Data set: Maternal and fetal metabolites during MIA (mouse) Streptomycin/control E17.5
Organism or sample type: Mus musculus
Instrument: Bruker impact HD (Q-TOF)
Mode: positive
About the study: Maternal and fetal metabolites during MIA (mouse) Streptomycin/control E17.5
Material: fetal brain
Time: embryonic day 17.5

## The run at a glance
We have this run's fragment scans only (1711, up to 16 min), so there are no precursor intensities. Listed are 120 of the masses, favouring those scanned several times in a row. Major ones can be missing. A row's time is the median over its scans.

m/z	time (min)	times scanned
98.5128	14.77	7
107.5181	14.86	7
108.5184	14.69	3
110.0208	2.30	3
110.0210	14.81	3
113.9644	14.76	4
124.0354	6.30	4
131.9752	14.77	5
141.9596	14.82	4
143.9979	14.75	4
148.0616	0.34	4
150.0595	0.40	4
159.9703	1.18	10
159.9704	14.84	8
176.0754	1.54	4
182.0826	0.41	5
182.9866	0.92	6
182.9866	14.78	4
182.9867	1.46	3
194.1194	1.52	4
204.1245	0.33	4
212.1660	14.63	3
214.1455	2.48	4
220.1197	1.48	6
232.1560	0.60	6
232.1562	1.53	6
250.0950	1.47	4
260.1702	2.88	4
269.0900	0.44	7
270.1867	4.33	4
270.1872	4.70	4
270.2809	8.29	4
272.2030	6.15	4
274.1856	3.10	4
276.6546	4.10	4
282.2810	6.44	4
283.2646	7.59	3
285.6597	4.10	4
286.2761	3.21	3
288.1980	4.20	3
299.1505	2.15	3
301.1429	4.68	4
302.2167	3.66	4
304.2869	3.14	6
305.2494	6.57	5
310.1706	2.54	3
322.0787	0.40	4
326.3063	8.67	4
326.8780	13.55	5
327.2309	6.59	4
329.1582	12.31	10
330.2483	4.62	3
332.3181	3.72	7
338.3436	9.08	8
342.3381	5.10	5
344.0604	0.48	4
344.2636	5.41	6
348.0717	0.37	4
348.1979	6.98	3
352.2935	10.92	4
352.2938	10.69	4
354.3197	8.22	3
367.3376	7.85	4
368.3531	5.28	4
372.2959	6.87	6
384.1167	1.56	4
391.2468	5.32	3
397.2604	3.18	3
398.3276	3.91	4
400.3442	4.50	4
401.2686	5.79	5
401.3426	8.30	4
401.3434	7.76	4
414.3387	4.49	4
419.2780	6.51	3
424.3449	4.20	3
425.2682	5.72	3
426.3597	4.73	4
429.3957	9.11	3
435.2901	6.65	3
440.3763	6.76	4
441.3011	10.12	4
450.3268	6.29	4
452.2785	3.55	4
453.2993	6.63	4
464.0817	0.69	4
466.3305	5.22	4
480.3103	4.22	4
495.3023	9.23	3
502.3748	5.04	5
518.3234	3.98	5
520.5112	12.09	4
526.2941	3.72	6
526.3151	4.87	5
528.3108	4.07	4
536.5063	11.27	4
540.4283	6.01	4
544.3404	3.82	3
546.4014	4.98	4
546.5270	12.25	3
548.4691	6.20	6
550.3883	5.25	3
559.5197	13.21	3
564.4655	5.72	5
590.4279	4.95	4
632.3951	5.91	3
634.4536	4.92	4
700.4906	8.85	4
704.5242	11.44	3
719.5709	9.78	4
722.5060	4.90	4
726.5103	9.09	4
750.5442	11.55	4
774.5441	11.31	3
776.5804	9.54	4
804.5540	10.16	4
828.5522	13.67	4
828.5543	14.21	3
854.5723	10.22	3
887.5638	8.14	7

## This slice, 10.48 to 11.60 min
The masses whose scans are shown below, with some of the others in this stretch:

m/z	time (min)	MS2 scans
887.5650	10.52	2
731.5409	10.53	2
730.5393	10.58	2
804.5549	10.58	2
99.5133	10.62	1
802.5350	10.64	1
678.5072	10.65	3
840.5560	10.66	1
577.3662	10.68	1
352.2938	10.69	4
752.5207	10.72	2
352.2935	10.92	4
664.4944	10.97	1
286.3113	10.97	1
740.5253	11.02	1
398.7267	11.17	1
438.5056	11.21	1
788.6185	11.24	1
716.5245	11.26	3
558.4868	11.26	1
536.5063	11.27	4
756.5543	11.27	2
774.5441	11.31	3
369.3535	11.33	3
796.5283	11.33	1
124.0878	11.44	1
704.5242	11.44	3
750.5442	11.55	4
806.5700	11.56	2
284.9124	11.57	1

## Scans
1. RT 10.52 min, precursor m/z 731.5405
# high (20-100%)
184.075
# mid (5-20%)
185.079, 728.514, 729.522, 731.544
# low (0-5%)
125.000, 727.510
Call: Ion C40H77NO8P+, likely [M+H]+ of C40H76NO8P; structure open. The selected precursor is its M+1 isotope peak.

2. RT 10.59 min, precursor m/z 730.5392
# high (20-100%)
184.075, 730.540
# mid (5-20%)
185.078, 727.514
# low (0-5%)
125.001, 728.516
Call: Ion C40H77NO8P+, likely [M+H]+ of C40H76NO8P; structure open.
Peak formulas, by exact mass:
- 125.001 C2H6O4P+
- 184.075 C5H15NO4P+
- 730.540 C40H77NO8P+ precursor

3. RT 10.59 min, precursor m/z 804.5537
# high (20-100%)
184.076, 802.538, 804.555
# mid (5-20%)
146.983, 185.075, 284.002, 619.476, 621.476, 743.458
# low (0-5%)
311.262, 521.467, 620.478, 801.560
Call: [M+H]+ of PC 38:7, C46H78NO8P. This scan alone may not settle the call.

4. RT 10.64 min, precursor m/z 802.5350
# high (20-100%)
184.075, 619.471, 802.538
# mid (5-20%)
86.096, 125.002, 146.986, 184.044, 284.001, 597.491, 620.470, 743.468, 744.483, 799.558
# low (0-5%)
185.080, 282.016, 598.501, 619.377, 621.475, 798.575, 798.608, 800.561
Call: Ion formula C44H78NNaO8P+; adduct and structure open.
Peak formulas, by exact mass:
- 86.096 C5H12N+
- 146.986 C4H4O4P+
- 743.468 C41H69NaO8P+ loss of C3H9N
- 802.538 C44H78NNaO8P+ precursor

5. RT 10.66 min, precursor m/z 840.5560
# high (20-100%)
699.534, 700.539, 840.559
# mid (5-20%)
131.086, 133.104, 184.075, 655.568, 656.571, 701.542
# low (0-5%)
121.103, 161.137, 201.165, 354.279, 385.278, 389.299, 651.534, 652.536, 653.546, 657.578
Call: Best ion formula, uncertain: C49H79NO8P+. This scan alone may not settle the call.

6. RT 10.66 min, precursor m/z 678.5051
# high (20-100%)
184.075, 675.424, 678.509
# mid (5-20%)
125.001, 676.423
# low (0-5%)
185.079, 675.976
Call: PC 28:0, C36H72NO8P, [M+H]+; phosphatidylcholine by its class-specific fragments.
Peak formulas, by exact mass:
- 125.001 C2H6O4P+
- 184.075 C5H15NO4P+
- 678.509 C36H73NO8P+ precursor

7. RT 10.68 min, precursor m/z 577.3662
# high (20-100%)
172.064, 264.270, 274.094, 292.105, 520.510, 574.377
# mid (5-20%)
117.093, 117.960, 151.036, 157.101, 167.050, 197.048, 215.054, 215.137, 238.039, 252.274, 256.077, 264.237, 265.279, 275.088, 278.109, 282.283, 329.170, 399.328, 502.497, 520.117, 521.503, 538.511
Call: Low-mass fragments fit 117.093 C6H13O2+.

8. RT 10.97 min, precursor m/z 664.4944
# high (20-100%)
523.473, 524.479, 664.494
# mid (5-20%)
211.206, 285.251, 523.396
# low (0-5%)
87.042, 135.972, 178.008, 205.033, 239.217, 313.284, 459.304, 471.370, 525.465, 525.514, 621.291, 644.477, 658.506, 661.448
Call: Level 3: PE 30:0 | C35H70NO8P | [M+H]+.
Peak formulas, by exact mass:
- 211.206 C14H27O+
- 523.473 C33H63O4+ loss of C2H8NO4P
- 664.494 C35H71NO8P+ precursor

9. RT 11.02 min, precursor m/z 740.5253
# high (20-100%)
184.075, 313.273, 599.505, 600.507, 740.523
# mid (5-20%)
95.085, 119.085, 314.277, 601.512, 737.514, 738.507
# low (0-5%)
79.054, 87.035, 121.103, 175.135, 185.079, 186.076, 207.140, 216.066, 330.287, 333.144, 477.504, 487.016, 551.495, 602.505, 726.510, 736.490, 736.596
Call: Ion formula C41H75NO8P+; adduct and structure open.
Peak formulas, by exact mass:
- 95.085 C7H11+
- 119.085 C9H11+
- 184.075 C5H15NO4P+
- 186.076 C8H12NO4+
- 207.140 C13H19O2+
- 313.273 C19H37O3+
- 599.505 C39H67O4+ loss of C2H8NO4P
- 726.510 C40H73NO8P+ loss of CH2
- 740.523 C41H75NO8P+ precursor

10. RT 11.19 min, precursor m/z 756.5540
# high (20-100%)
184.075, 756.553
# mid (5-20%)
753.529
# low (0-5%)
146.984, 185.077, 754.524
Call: Ion C42H79NO8P+, likely [M+H]+ of C42H78NO8P; structure open.
Peak formulas, by exact mass:
- 184.075 C5H15NO4P+
- 756.553 C42H79NO8P+ precursor

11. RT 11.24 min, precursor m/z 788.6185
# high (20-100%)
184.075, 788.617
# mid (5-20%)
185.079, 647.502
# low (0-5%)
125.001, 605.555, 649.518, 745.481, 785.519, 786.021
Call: Fragments are those of a phosphatidylcholine. Mass fits PC 36:1, C44H86NO8P, as [M+H]+.
Peak formulas, by exact mass:
- 125.001 C2H6O4P+
- 184.075 C5H15NO4P+
- 647.502 C36H72O7P+ loss of C8H15NO
- 788.617 C44H87NO8P+ precursor

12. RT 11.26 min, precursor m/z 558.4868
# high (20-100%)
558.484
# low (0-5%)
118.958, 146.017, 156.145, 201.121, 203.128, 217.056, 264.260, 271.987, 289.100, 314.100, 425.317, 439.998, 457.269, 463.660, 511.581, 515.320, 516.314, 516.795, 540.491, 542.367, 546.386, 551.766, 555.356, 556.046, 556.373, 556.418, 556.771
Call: Ion formula C34H65NNaO3+; adduct and structure open. This ion alone may not settle the call.

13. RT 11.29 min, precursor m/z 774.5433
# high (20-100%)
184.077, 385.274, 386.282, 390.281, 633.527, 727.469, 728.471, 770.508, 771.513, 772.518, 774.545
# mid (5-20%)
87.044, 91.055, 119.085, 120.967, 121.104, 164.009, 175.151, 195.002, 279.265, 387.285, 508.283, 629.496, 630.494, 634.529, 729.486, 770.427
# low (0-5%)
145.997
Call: Ion formula C45H77NO7P+; adduct and structure open.
Peak formulas, by exact mass:
- 87.044 C4H7O2+
- 91.055 C7H7+
- 119.085 C9H11+
- 184.077 C12H10NO+
- 386.282 C21H41NO3P+
- 508.283 C27H43NO6P+
- 633.527 C43H69O3+ loss of C2H8NO4P
- 729.486 C43H70O7P+ loss of C2H7N
- 774.545 C45H77NO7P+ precursor

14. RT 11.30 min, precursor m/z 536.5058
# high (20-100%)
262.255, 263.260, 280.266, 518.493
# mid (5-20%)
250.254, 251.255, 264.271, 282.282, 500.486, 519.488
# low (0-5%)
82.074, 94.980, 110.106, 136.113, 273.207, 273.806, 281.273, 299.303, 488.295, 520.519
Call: Ion C34H66NO3+, likely [M+H]+ of C34H65NO3; structure open. Class: Sphingolipids.
Peak formulas, by exact mass:
- 250.254 C17H32N+
- 262.255 C18H32N+
- 264.271 C18H34N+
- 280.266 C18H34NO+
- 282.282 C18H36NO+
- 500.486 C34H62NO+ loss of 2 H2O
- 518.493 C34H64NO2+ loss of H2O

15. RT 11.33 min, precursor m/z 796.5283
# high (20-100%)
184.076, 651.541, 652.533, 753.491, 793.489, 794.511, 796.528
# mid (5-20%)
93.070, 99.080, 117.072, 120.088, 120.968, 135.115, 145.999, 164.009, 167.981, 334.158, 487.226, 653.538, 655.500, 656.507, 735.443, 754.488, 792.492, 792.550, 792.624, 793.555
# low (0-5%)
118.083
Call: Ion formula C45H76NNaO7P+; adduct and structure open. This ion alone may not settle the call.
Peak formulas, by exact mass:
- 93.070 C7H9+
- 99.080 C6H11O+
- 120.968 C2H2O4P+
- 145.999 C2H6NNaO3P+
- 164.009 C2H8NNaO4P+
- 184.076 C12H10NO+
- 651.541 C43H71O4+ loss of C2H5NNaO3P
- 753.491 C43H71NaO7P+ loss of C2H5N
- 754.488 C42H70NNaO7P+ loss of C3H6
- 796.528 C45H76NNaO7P+ precursor

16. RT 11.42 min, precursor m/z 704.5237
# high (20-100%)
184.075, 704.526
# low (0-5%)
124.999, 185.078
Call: Ion C38H75NO8P+, likely [M+H]+ of C38H74NO8P; structure open.

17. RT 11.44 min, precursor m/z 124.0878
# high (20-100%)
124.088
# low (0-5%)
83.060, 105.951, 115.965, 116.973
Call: Best ion formula, uncertain: C6H10N3+.

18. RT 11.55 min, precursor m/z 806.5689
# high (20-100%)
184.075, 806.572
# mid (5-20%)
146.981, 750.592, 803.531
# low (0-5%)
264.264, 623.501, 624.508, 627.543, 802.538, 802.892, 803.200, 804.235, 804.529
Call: Probably PC 38:6, C46H80NO8P, as [M+H]+.

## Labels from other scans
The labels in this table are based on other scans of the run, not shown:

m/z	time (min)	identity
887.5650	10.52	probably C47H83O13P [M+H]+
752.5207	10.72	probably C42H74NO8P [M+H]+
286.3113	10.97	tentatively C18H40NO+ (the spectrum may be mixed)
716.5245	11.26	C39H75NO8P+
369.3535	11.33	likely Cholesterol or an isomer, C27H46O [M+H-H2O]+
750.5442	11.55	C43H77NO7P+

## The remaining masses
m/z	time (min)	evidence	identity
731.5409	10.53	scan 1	perhaps an isotope peak of C40H77NO8P+
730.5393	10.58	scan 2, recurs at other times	probably C40H76NO8P [M+H]+ (perhaps background, or a peak's tail)
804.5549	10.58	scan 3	likely PC 38:7, C46H78NO8P [M+H]+
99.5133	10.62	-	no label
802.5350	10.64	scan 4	C44H78NNaO8P+
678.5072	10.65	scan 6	PC 28:0, C36H72NO8P [M+H]+
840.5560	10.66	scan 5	tentatively C49H79NO8P+
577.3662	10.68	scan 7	no label
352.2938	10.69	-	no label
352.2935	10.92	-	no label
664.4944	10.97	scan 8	PE 30:0, C35H70NO8P [M+H]+
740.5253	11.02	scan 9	C41H75NO8P+
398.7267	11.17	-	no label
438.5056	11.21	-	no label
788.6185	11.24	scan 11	PC 36:1, C44H86NO8P [M+H]+
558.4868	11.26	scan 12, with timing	probably [M+Na]+ of the molecule that gives 536.5063 (C34H65NO3)
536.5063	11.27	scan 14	probably C34H65NO3 [M+H]+
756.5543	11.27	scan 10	probably C42H78NO8P [M+H]+
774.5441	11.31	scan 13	C45H77NO7P+
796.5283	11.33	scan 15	probably C45H76NNaO7P+
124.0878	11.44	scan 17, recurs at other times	tentatively C6H10N3+ (perhaps background, or a peak's tail)
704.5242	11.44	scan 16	probably C38H74NO8P [M+H]+
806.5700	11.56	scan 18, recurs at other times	likely PC 38:6, C46H80NO8P [M+H]+ (perhaps background, or a peak's tail)
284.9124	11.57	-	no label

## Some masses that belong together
- At 11.27 min, 2 masses probably come from one molecule, C34H65NO3: 536.5063 [M+H]+ and 558.4868 [M+Na]+.